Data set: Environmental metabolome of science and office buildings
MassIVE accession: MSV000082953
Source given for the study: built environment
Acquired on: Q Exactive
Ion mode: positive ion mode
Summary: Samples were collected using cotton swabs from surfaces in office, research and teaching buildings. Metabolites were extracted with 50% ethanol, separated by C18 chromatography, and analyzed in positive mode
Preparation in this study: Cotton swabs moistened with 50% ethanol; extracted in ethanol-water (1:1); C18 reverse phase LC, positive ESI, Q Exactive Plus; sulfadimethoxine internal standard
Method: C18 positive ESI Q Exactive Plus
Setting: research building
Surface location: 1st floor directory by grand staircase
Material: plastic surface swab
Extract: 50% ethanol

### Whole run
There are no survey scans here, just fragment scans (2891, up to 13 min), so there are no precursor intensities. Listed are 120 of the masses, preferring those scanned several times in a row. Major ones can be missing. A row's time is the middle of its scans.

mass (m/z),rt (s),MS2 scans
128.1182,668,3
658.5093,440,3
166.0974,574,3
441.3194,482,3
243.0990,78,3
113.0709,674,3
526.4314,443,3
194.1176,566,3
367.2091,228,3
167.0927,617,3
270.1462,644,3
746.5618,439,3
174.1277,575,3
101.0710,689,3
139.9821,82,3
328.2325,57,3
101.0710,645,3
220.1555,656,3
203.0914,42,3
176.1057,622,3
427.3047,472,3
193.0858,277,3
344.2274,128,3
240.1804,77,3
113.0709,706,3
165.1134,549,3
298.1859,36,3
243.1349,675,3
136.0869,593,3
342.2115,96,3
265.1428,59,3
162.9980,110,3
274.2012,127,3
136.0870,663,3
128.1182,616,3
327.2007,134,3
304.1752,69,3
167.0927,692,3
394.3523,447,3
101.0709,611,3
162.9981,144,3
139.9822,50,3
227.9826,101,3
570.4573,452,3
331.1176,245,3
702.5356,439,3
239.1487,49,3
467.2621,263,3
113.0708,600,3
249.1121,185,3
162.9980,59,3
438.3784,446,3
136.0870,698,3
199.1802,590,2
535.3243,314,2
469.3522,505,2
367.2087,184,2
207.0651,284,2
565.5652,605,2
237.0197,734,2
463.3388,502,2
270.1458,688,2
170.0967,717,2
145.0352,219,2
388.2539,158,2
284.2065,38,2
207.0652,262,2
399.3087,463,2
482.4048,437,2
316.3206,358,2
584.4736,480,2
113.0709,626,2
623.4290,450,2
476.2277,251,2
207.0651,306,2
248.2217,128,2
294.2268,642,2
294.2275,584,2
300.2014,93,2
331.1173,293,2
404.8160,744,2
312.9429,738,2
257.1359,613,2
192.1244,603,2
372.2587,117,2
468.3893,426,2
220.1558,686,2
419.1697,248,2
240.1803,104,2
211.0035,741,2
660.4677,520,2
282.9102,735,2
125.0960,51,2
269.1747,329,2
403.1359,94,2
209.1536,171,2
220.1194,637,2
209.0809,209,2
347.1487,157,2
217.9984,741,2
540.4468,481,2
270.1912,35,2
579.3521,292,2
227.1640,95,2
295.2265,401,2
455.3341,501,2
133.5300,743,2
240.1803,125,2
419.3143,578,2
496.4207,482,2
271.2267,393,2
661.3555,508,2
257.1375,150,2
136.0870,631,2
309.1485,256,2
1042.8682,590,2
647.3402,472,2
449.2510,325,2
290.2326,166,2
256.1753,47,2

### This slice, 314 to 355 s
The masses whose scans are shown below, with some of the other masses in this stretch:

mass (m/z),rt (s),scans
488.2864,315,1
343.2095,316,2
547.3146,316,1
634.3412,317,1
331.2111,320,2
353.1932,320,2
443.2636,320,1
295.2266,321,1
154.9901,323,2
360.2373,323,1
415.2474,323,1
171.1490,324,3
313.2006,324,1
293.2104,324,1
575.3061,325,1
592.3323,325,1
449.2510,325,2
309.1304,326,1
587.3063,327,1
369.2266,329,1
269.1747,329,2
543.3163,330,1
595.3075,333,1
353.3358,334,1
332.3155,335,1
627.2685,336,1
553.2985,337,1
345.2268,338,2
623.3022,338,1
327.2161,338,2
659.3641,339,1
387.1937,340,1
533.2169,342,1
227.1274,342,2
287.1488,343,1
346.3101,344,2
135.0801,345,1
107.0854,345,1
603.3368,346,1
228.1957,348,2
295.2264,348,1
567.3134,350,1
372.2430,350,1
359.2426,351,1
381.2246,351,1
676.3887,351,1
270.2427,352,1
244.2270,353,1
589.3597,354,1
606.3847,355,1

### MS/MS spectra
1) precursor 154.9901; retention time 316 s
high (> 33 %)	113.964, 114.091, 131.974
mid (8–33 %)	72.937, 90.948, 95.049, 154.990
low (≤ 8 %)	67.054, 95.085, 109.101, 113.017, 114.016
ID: Likely iron adduct ion: FeC4H7N2O+. This scan alone may not settle the call. Confidence 0.94.

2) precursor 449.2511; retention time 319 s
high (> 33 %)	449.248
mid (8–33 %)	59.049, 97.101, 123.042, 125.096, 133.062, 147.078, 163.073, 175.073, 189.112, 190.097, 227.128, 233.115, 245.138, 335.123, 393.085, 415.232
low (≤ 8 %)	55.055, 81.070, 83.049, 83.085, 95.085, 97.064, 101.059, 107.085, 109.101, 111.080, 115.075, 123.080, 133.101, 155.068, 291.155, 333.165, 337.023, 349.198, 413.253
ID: Ion C23H38NaO7+, likely [M+Na]+ of C23H38O7; structure open. Confidence 0.77.
Peaks: m/z 449.248 precursor; m/z 413.253 C22H37O7+ loss of CHNa; m/z 349.198 C18H30NaO5+; m/z 245.138 C12H21O5+; m/z 233.115 C12H18NaO3+; m/z 227.128 C12H19O4+; m/z 189.112 C9H17O4+; m/z 175.073 C9H12NaO2+; m/z 163.073 C8H12NaO2+; m/z 155.068 C6H12NaO3+; m/z 147.078 C8H12NaO+; m/z 133.101 C10H13+; m/z 133.062 C7H10NaO+; m/z 125.096 C8H13O+; m/z 123.080 C8H11O+; m/z 123.042 C5H8NaO2+; m/z 115.075 C6H11O2+; m/z 111.080 C7H11O+; m/z 109.101 C8H13+; m/z 107.085 C8H11+; m/z 101.059 C5H9O2+; m/z 97.101 C7H13+; m/z 97.064 C6H9O+; m/z 95.085 C7H11+; m/z 83.085 C6H11+; m/z 83.049 C5H7O+; m/z 81.070 C6H9+; m/z 59.049 C3H7O+; m/z 55.055 C4H7+

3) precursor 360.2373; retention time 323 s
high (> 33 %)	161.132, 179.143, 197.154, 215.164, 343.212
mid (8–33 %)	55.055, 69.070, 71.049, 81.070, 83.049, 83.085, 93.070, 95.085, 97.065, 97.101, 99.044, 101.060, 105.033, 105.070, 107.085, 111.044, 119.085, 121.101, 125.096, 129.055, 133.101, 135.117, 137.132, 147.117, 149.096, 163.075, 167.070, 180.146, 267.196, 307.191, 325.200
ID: Ion C18H34NO6+, likely [M+NH4]+ of C18H30O6; structure open. Confidence 0.83.
Peaks: m/z 343.212 C18H31O6+ loss of NH3; m/z 325.200 C18H29O5+ loss of H2O + NH3; m/z 307.191 C18H27O4+ loss of 2 H2O + NH3; m/z 267.196 C16H27O3+ loss of C2H7NO3; m/z 215.164 C12H23O3+; m/z 197.154 C12H21O2+; m/z 179.143 C12H19O+; m/z 167.070 C9H11O3+; m/z 163.075 C10H11O2+; m/z 161.132 C12H17+; m/z 149.096 C10H13O+; m/z 147.117 C11H15+; m/z 137.132 C10H17+; m/z 135.117 C10H15+; m/z 133.101 C10H13+; m/z 129.055 C6H9O3+; m/z 125.096 C8H13O+; m/z 121.101 C9H13+; m/z 119.085 C9H11+; m/z 111.044 C6H7O2+; m/z 107.085 C8H11+; m/z 105.070 C8H9+; m/z 105.033 C7H5O+; m/z 101.060 C5H9O2+; m/z 99.044 C5H7O2+; m/z 97.101 C7H13+; m/z 97.065 C6H9O+; m/z 95.085 C7H11+; m/z 93.070 C7H9+; m/z 83.085 C6H11+; m/z 83.049 C5H7O+; m/z 81.070 C6H9+; m/z 71.049 C4H7O+; m/z 69.070 C5H9+; m/z 55.055 C4H7+

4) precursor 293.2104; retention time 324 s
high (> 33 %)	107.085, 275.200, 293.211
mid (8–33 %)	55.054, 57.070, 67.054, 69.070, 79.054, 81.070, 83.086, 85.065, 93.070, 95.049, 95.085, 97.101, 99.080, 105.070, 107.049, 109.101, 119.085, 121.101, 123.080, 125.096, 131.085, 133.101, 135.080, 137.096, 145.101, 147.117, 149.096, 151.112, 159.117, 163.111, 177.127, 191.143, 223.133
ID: Composition C18H29O3+; not identified further. Confidence 1.00.
Peaks: m/z 293.211 precursor; m/z 275.200 C18H27O2+ loss of H2O; m/z 223.133 C13H19O3+ loss of C5H10; m/z 191.143 C13H19O+; m/z 177.127 C12H17O+; m/z 163.111 C11H15O+; m/z 159.117 C12H15+; m/z 151.112 C10H15O+; m/z 149.096 C10H13O+; m/z 147.117 C11H15+; m/z 145.101 C11H13+; m/z 137.096 C9H13O+; m/z 135.080 C9H11O+; m/z 133.101 C10H13+; m/z 131.085 C10H11+; m/z 125.096 C8H13O+; m/z 123.080 C8H11O+; m/z 121.101 C9H13+; m/z 119.085 C9H11+; m/z 109.101 C8H13+; m/z 107.085 C8H11+; m/z 107.049 C7H7O+; m/z 105.070 C8H9+; m/z 99.080 C6H11O+; m/z 97.101 C7H13+; m/z 95.085 C7H11+; m/z 95.049 C6H7O+; m/z 93.070 C7H9+; m/z 85.065 C5H9O+; m/z 83.086 C6H11+; m/z 81.070 C6H9+; m/z 79.054 C6H7+; m/z 69.070 C5H9+; m/z 67.054 C5H7+; m/z 57.070 C4H9+; m/z 55.054 C4H7+

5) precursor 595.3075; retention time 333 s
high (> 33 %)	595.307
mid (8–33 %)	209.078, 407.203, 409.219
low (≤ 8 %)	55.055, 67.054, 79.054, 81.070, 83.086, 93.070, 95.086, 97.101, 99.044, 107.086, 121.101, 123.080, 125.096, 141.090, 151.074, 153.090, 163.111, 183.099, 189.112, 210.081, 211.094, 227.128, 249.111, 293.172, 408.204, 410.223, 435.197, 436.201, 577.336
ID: Ion formula probably C29H48NaO11+. Another ion of the same compound would help confirm this. Confidence 0.65.
Peaks: m/z 595.307 precursor; m/z 409.219 C20H34NaO7+; m/z 407.203 C20H32NaO7+; m/z 293.172 C15H26NaO4+; m/z 227.128 C12H19O4+; m/z 211.094 C9H16NaO4+; m/z 209.078 C9H14NaO4+; m/z 189.112 C9H17O4+; m/z 183.099 C8H16NaO3+; m/z 163.111 C11H15O+; m/z 153.090 C9H13O2+; m/z 151.074 C9H11O2+; m/z 141.090 C8H13O2+; m/z 125.096 C8H13O+; m/z 123.080 C8H11O+; m/z 121.101 C9H13+; m/z 107.086 C8H11+; m/z 99.044 C5H7O2+; m/z 97.101 C7H13+; m/z 95.086 C7H11+; m/z 93.070 C7H9+; m/z 83.086 C6H11+; m/z 81.070 C6H9+; m/z 79.054 C6H7+; m/z 67.054 C5H7+; m/z 55.055 C4H7+

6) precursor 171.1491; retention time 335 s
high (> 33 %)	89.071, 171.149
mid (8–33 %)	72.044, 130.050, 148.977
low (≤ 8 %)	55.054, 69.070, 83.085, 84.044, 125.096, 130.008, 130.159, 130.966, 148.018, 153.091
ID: Ion C9H19N2O+, likely [M+H]+ of C9H18N2O; structure open. Confidence 0.90.
Chance of each structure for C9H18N2O [M+H]+: 0.14 3-Cyclohexyl-1,1-dimethylurea, CN(C)C(=O)NC1CCCCC1; 0.86 none of these
Peaks: m/z 171.149 precursor; m/z 125.096 C8H13O+ loss of CH6N2; m/z 89.071 C3H9N2O+ loss of C6H10; m/z 84.044 C4H6NO+ loss of C5H13N; m/z 83.085 C6H11+ loss of C3H8N2O; m/z 72.044 C3H6NO+ loss of C6H13N; m/z 69.070 C5H9+; m/z 55.054 C4H7+

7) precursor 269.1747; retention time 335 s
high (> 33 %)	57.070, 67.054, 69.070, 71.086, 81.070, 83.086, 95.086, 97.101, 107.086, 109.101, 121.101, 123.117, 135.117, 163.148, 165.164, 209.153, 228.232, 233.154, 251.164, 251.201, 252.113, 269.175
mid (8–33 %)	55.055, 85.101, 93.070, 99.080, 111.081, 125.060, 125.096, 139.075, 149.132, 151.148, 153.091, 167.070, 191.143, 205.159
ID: Composition C15H25O4+; not identified further. Confidence 1.00.
Peaks: m/z 269.175 precursor; m/z 251.164 C15H23O3+ loss of H2O; m/z 233.154 C15H21O2+ loss of 2 H2O; m/z 209.153 C13H21O2+ loss of C2H4O2; m/z 205.159 C14H21O+ loss of CH2O2 + H2O; m/z 191.143 C13H19O+ loss of C2H6O3; m/z 167.070 C9H11O3+; m/z 165.164 C12H21+; m/z 163.148 C12H19+; m/z 153.091 C9H13O2+; m/z 151.148 C11H19+; m/z 149.132 C11H17+; m/z 139.075 C8H11O2+; m/z 135.117 C10H15+; m/z 125.096 C8H13O+; m/z 125.060 C7H9O2+; m/z 123.117 C9H15+; m/z 121.101 C9H13+; m/z 111.081 C7H11O+; m/z 109.101 C8H13+; m/z 107.086 C8H11+; m/z 99.080 C6H11O+; m/z 97.101 C7H13+; m/z 95.086 C7H11+; m/z 93.070 C7H9+; m/z 85.101 C6H13+; m/z 83.086 C6H11+; m/z 81.070 C6H9+; m/z 71.086 C5H11+; m/z 69.070 C5H9+; m/z 67.054 C5H7+; m/z 57.070 C4H9+; m/z 55.055 C4H7+

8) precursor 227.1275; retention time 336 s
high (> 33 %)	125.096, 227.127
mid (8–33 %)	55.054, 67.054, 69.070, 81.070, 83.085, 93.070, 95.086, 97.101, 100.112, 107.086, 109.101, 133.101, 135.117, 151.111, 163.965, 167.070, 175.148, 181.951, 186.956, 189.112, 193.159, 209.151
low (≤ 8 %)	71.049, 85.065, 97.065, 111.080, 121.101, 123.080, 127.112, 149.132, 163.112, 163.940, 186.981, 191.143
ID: Composition C12H19O4+; not identified further. May be an in-source fragment. Confidence 0.97.
Peaks: m/z 227.127 precursor; m/z 189.112 C9H17O4+ loss of C3H2; m/z 167.070 C9H11O3+ loss of C3H8O; m/z 163.112 C11H15O+ loss of CH2O2 + H2O; m/z 151.111 C10H15O+ loss of C2H4O3; m/z 149.132 C11H17+ loss of CH2O4; m/z 135.117 C10H15+ loss of C2H4O4; m/z 133.101 C10H13+ loss of C2H6O4; m/z 127.112 C8H15O+; m/z 125.096 C8H13O+; m/z 123.080 C8H11O+; m/z 121.101 C9H13+; m/z 111.080 C7H11O+; m/z 109.101 C8H13+; m/z 107.086 C8H11+; m/z 97.101 C7H13+; m/z 97.065 C6H9O+; m/z 95.086 C7H11+; m/z 93.070 C7H9+; m/z 85.065 C5H9O+; m/z 83.085 C6H11+; m/z 81.070 C6H9+; m/z 71.049 C4H7O+; m/z 69.070 C5H9+; m/z 67.054 C5H7+; m/z 55.054 C4H7+

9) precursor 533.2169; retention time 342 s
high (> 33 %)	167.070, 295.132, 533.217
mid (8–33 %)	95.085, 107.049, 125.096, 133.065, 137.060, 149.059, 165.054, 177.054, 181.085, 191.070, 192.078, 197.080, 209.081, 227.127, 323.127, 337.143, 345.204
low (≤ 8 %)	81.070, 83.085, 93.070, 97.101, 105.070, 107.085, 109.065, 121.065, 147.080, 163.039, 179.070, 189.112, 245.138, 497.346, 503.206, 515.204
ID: Precursor ion composition C31H33O8+; no structure assigned.
Peaks: m/z 533.217 precursor; m/z 515.204 C31H31O7+ loss of H2O; m/z 503.206 C30H31O7+ loss of CH2O; m/z 337.143 C21H21O4+; m/z 323.127 C20H19O4+; m/z 295.132 C19H19O3+; m/z 245.138 C12H21O5+; m/z 227.127 C12H19O4+; m/z 209.081 C11H13O4+; m/z 197.080 C10H13O4+; m/z 192.078 C11H12O3+•; m/z 191.070 C11H11O3+; m/z 189.112 C9H17O4+; m/z 181.085 C10H13O3+; m/z 179.070 C10H11O3+; m/z 177.054 C10H9O3+; m/z 167.070 C9H11O3+; m/z 165.054 C9H9O3+; m/z 163.039 C9H7O3+; m/z 149.059 C9H9O2+; m/z 147.080 C10H11O+; m/z 137.060 C8H9O2+; m/z 133.065 C9H9O+; m/z 125.096 C8H13O+; m/z 121.065 C8H9O+; m/z 109.065 C7H9O+; m/z 107.085 C8H11+; m/z 107.049 C7H7O+; m/z 105.070 C8H9+; m/z 97.101 C7H13+; m/z 95.085 C7H11+; m/z 93.070 C7H9+; m/z 83.085 C6H11+; m/z 81.070 C6H9+

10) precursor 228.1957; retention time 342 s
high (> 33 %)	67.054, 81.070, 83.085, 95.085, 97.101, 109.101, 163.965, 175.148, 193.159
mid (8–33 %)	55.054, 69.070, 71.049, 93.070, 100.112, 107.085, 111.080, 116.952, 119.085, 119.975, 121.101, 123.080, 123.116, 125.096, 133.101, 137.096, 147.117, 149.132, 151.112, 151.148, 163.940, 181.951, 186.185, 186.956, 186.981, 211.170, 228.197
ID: Composition C13H26NO2+; not identified further. Confidence 1.00.
Peaks: m/z 228.197 precursor; m/z 211.170 C13H23O2+ loss of NH3; m/z 193.159 C13H21O+ loss of H2O + NH3; m/z 186.185 C11H24NO+ loss of C2H2O; m/z 175.148 C13H19+ loss of 2 H2O + NH3; m/z 151.148 C11H19+ loss of C2H7NO2; m/z 151.112 C10H15O+; m/z 149.132 C11H17+; m/z 147.117 C11H15+; m/z 133.101 C10H13+; m/z 125.096 C8H13O+; m/z 123.116 C9H15+; m/z 123.080 C8H11O+; m/z 121.101 C9H13+; m/z 119.085 C9H11+; m/z 111.080 C7H11O+; m/z 109.101 C8H13+; m/z 107.085 C8H11+; m/z 100.112 C6H14N+; m/z 97.101 C7H13+; m/z 95.085 C7H11+; m/z 93.070 C7H9+; m/z 83.085 C6H11+; m/z 81.070 C6H9+; m/z 71.049 C4H7O+; m/z 69.070 C5H9+; m/z 67.054 C5H7+; m/z 55.054 C4H7+

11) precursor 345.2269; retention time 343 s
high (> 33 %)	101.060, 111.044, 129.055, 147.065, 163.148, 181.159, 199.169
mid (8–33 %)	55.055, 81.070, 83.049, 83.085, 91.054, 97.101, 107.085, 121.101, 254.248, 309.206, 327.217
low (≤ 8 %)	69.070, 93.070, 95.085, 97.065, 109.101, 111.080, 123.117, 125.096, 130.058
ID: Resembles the [M+H]+ spectrum of 3-hydroxylauroyl glutamic acid (CCCCCCCCCC(O)CC(=O)NC(CCC(=O)O)C(=O)O, m/z 346.2224); the precursor differs by +CH -N. So [M+H]+ of C18H32O6. The link is tentative.
Peaks: m/z 327.217 C18H31O5+ loss of H2O; m/z 309.206 C18H29O4+ loss of 2 H2O; m/z 181.159 C12H21O+; m/z 163.148 C12H19+; m/z 147.065 C6H11O4+; m/z 129.055 C6H9O3+; m/z 125.096 C8H13O+; m/z 123.117 C9H15+; m/z 121.101 C9H13+; m/z 111.080 C7H11O+; m/z 109.101 C8H13+; m/z 107.085 C8H11+; m/z 101.060 C5H9O2+; m/z 97.101 C7H13+; m/z 97.065 C6H9O+; m/z 95.085 C7H11+; m/z 93.070 C7H9+; m/z 83.085 C6H11+; m/z 83.049 C5H7O+; m/z 81.070 C6H9+; m/z 69.070 C5H9+; m/z 55.055 C4H7+

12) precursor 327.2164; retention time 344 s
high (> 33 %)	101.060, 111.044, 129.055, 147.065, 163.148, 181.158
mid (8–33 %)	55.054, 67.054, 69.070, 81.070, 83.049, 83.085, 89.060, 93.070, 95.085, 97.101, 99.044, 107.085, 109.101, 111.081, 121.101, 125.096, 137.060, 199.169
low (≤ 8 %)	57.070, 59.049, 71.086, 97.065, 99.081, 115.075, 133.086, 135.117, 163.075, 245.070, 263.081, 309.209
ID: Appears at about the same time as scan 11, and together they fit one molecule, C18H32O6, as [M+H]+ there and [M+H-H2O]+ here. The ion is then C18H31O5+.
Peaks: m/z 181.158 C12H21O+; m/z 163.148 C12H19+; m/z 147.065 C6H11O4+; m/z 135.117 C10H15+; m/z 129.055 C6H9O3+; m/z 121.101 C9H13+; m/z 111.081 C7H11O+; m/z 109.101 C8H13+; m/z 107.085 C8H11+; m/z 101.060 C5H9O2+; m/z 97.101 C7H13+; m/z 97.065 C6H9O+; m/z 95.085 C7H11+; m/z 93.070 C7H9+; m/z 83.085 C6H11+; m/z 83.049 C5H7O+; m/z 81.070 C6H9+; m/z 71.086 C5H11+; m/z 69.070 C5H9+; m/z 67.054 C5H7+; m/z 59.049 C3H7O+; m/z 57.070 C4H9+; m/z 55.054 C4H7+

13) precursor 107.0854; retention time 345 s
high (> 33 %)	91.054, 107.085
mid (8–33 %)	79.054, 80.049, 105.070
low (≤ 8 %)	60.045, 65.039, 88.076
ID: Ion formula probably C8H11+. Confidence 0.75.
Peaks: m/z 107.085 precursor; m/z 91.054 C7H7+ loss of CH4; m/z 79.054 C6H7+ loss of C2H4; m/z 65.039 C5H5+ loss of C3H6

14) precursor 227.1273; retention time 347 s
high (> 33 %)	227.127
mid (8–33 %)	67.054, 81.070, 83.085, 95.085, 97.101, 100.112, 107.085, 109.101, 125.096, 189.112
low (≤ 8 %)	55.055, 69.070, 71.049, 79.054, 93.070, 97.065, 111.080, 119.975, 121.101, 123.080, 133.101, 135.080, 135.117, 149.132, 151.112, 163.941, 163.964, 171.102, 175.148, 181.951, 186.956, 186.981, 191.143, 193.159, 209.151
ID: Composition C12H19O4+; not identified further. Confidence 0.99.
Peaks: m/z 227.127 precursor; m/z 189.112 C9H17O4+ loss of C3H2; m/z 171.102 C9H15O3+ loss of C3H4O; m/z 151.112 C10H15O+ loss of C2H4O3; m/z 149.132 C11H17+ loss of CH2O4; m/z 135.117 C10H15+ loss of C2H4O4; m/z 135.080 C9H11O+ loss of C3H8O3; m/z 133.101 C10H13+ loss of C2H6O4; m/z 125.096 C8H13O+; m/z 123.080 C8H11O+; m/z 121.101 C9H13+; m/z 111.080 C7H11O+; m/z 109.101 C8H13+; m/z 107.085 C8H11+; m/z 97.101 C7H13+; m/z 97.065 C6H9O+; m/z 95.085 C7H11+; m/z 93.070 C7H9+; m/z 83.085 C6H11+; m/z 81.070 C6H9+; m/z 79.054 C6H7+; m/z 71.049 C4H7O+; m/z 69.070 C5H9+; m/z 67.054 C5H7+; m/z 55.055 C4H7+

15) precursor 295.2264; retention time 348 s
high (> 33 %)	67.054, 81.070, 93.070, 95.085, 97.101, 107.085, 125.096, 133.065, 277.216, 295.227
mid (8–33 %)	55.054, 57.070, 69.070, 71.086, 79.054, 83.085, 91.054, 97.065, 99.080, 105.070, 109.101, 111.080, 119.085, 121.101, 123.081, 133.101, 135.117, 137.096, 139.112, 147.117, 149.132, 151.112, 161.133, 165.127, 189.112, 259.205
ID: Composition C18H31O3+; not identified further. Confidence 0.99.
Peaks: m/z 295.227 precursor; m/z 277.216 C18H29O2+ loss of H2O; m/z 259.205 C18H27O+ loss of 2 H2O; m/z 165.127 C11H17O+; m/z 161.133 C12H17+; m/z 151.112 C10H15O+; m/z 149.132 C11H17+; m/z 147.117 C11H15+; m/z 139.112 C9H15O+; m/z 137.096 C9H13O+; m/z 135.117 C10H15+; m/z 133.101 C10H13+; m/z 133.065 C9H9O+; m/z 125.096 C8H13O+; m/z 123.081 C8H11O+; m/z 121.101 C9H13+; m/z 119.085 C9H11+; m/z 111.080 C7H11O+; m/z 109.101 C8H13+; m/z 107.085 C8H11+; m/z 105.070 C8H9+; m/z 99.080 C6H11O+; m/z 97.101 C7H13+; m/z 97.065 C6H9O+; m/z 95.085 C7H11+; m/z 93.070 C7H9+; m/z 91.054 C7H7+; m/z 83.085 C6H11+; m/z 81.070 C6H9+; m/z 79.054 C6H7+; m/z 71.086 C5H11+; m/z 69.070 C5H9+; m/z 67.054 C5H7+; m/z 57.070 C4H9+; m/z 55.054 C4H7+

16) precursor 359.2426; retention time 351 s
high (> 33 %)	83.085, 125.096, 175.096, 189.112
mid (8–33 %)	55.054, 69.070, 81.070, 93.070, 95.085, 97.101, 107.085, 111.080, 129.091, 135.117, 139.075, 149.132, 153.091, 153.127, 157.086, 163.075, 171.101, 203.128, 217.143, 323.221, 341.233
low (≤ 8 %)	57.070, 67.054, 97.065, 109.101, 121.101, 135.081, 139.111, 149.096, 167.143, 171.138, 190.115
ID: Ion C19H35O6+, likely [M+H]+ of C19H34O6; structure open. Confidence 0.98.
Peaks: m/z 323.221 C19H31O4+ loss of 2 H2O; m/z 217.143 C11H21O4+; m/z 203.128 C10H19O4+; m/z 189.112 C9H17O4+; m/z 175.096 C8H15O4+; m/z 171.138 C10H19O2+; m/z 171.101 C9H15O3+; m/z 167.143 C11H19O+; m/z 163.075 C10H11O2+; m/z 157.086 C8H13O3+; m/z 153.127 C10H17O+; m/z 153.091 C9H13O2+; m/z 149.132 C11H17+; m/z 149.096 C10H13O+; m/z 139.111 C9H15O+; m/z 139.075 C8H11O2+; m/z 135.117 C10H15+; m/z 135.081 C9H11O+; m/z 129.091 C7H13O2+; m/z 125.096 C8H13O+; m/z 121.101 C9H13+; m/z 111.080 C7H11O+; m/z 109.101 C8H13+; m/z 107.085 C8H11+; m/z 97.101 C7H13+; m/z 97.065 C6H9O+; m/z 95.085 C7H11+; m/z 93.070 C7H9+; m/z 83.085 C6H11+; m/z 81.070 C6H9+; m/z 69.070 C5H9+; m/z 67.054 C5H7+; m/z 57.070 C4H9+; m/z 55.054 C4H7+

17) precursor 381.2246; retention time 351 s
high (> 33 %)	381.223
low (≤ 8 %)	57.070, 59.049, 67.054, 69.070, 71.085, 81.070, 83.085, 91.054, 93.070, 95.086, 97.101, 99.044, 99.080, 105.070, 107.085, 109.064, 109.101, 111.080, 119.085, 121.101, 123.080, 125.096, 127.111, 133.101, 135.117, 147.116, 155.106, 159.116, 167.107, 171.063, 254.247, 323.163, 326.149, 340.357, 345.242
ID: Appears at about the same time as scan 16, and the two masses fit one molecule, C19H34O6, as [M+H]+ there and [M+Na]+ here. That would make the ion C19H34NaO6+.
Peaks: m/z 381.223 precursor; m/z 171.063 C6H12NaO4+; m/z 167.107 C10H15O2+; m/z 159.116 C12H15+; m/z 155.106 C9H15O2+; m/z 147.116 C11H15+; m/z 135.117 C10H15+; m/z 133.101 C10H13+; m/z 127.111 C8H15O+; m/z 125.096 C8H13O+; m/z 123.080 C8H11O+; m/z 121.101 C9H13+; m/z 119.085 C9H11+; m/z 111.080 C7H11O+; m/z 109.101 C8H13+; m/z 109.064 C7H9O+; m/z 107.085 C8H11+; m/z 105.070 C8H9+; m/z 99.080 C6H11O+; m/z 99.044 C5H7O2+; m/z 97.101 C7H13+; m/z 95.086 C7H11+; m/z 93.070 C7H9+; m/z 91.054 C7H7+; m/z 83.085 C6H11+; m/z 81.070 C6H9+; m/z 71.085 C5H11+; m/z 69.070 C5H9+; m/z 67.054 C5H7+; m/z 59.049 C3H7O+; m/z 57.070 C4H9+

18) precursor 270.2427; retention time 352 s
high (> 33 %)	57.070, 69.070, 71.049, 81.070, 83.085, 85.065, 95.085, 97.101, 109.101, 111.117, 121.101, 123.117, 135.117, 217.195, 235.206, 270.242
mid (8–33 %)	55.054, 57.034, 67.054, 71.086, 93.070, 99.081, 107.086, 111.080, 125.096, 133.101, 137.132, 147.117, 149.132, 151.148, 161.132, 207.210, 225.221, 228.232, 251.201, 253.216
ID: Composition C16H32NO2+; not identified further. Confidence 0.99.
Peaks: m/z 270.242 precursor; m/z 253.216 C16H29O2+ loss of NH3; m/z 235.206 C16H27O+ loss of H2O + NH3; m/z 228.232 C14H30NO+ loss of C2H2O; m/z 225.221 C15H29O+ loss of CH3NO; m/z 217.195 C16H25+ loss of 2 H2O + NH3; m/z 207.210 C15H27+ loss of CH5NO2; m/z 151.148 C11H19+; m/z 147.117 C11H15+; m/z 137.132 C10H17+; m/z 135.117 C10H15+; m/z 133.101 C10H13+; m/z 125.096 C8H13O+; m/z 123.117 C9H15+; m/z 121.101 C9H13+; m/z 111.117 C8H15+; m/z 111.080 C7H11O+; m/z 109.101 C8H13+; m/z 107.086 C8H11+; m/z 99.081 C6H11O+; m/z 97.101 C7H13+; m/z 95.085 C7H11+; m/z 93.070 C7H9+; m/z 85.065 C5H9O+; m/z 83.085 C6H11+; m/z 81.070 C6H9+; m/z 71.086 C5H11+; m/z 71.049 C4H7O+; m/z 69.070 C5H9+; m/z 67.054 C5H7+; m/z 57.070 C4H9+; m/z 57.034 C3H5O+; m/z 55.054 C4H7+

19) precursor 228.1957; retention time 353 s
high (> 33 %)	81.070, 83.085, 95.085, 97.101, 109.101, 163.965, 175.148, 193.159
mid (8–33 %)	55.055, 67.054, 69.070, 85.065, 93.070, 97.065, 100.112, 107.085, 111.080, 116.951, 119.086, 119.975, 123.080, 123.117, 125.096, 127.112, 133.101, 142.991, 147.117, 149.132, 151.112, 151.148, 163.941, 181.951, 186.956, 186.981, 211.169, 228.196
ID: Composition C13H26NO2+; not identified further. Confidence 1.00.
Peaks: m/z 228.196 precursor; m/z 211.169 C13H23O2+ loss of NH3; m/z 193.159 C13H21O+ loss of H2O + NH3; m/z 175.148 C13H19+ loss of 2 H2O + NH3; m/z 151.148 C11H19+ loss of C2H7NO2; m/z 151.112 C10H15O+; m/z 149.132 C11H17+; m/z 147.117 C11H15+; m/z 133.101 C10H13+; m/z 127.112 C8H15O+; m/z 125.096 C8H13O+; m/z 123.117 C9H15+; m/z 123.080 C8H11O+; m/z 119.086 C9H11+; m/z 111.080 C7H11O+; m/z 109.101 C8H13+; m/z 107.085 C8H11+; m/z 100.112 C6H14N+; m/z 97.101 C7H13+; m/z 97.065 C6H9O+; m/z 95.085 C7H11+; m/z 93.070 C7H9+; m/z 85.065 C5H9O+; m/z 83.085 C6H11+; m/z 81.070 C6H9+; m/z 69.070 C5H9+; m/z 67.054 C5H7+; m/z 55.055 C4H7+

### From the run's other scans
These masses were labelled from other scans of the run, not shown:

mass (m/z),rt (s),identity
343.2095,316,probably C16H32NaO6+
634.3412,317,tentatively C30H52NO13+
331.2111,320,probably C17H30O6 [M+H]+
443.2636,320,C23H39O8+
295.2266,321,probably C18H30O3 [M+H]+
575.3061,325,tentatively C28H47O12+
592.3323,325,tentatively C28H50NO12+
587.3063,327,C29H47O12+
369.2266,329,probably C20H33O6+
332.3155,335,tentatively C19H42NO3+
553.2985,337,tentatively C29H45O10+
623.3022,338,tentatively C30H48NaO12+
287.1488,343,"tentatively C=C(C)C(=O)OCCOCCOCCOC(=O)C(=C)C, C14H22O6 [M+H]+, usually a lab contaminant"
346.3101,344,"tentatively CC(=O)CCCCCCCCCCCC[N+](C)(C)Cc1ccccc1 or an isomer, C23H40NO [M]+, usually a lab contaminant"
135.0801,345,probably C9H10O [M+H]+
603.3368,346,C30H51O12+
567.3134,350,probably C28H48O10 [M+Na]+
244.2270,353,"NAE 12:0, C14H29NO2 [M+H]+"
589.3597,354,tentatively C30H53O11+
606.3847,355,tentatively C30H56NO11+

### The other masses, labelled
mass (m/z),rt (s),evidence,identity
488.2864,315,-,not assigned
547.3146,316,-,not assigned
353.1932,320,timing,probably [M+Na]+ of the molecule that gives 331.2111 (C17H30O6)
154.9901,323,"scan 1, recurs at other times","probably an iron adduct ion (perhaps background, or a peak's tail)"
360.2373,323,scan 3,probably C18H30O6 [M+NH4]+
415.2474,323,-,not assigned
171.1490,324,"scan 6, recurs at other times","probably C9H18N2O [M+H]+ (perhaps background, or a peak's tail)"
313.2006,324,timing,probably [M+H-H2O]+ of the molecule that gives 331.2111 (C17H30O6)
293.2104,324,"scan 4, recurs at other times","C18H29O3+ (perhaps background, or a peak's tail)"
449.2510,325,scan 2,probably C23H38O7 [M+Na]+
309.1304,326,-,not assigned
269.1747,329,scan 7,C15H25O4+
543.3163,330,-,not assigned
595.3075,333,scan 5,tentatively C29H48NaO11+
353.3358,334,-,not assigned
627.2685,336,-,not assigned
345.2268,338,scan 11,probably C18H32O6 [M+H]+
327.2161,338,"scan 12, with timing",probably [M+H-H2O]+ of the molecule that gives 345.2268 (C18H32O6)
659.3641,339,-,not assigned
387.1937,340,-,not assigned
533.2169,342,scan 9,C31H33O8+
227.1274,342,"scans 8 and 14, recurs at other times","C12H19O4+ (perhaps background, or a peak's tail)"
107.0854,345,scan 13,tentatively C8H11+
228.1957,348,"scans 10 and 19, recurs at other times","C13H26NO2+ (perhaps background, or a peak's tail)"
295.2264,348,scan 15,C18H31O3+
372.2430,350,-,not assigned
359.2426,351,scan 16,probably C19H34O6 [M+H]+
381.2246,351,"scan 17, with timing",probably [M+Na]+ of the molecule that gives 359.2426 (C19H34O6)
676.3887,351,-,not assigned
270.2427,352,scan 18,C16H32NO2+

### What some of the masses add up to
- At 320 s, 3 masses probably come from one molecule, C17H30O6: 331.2111 [M+H]+, 353.1932 [M+Na]+ and 313.2006 [M+H-H2O]+.
- At 338 s, 2 masses probably come from one molecule, C18H32O6: 345.2268 [M+H]+ and 327.2161 [M+H-H2O]+.
- At 351 s, 2 masses probably come from one molecule, C19H34O6: 359.2426 [M+H]+ and 381.2246 [M+Na]+.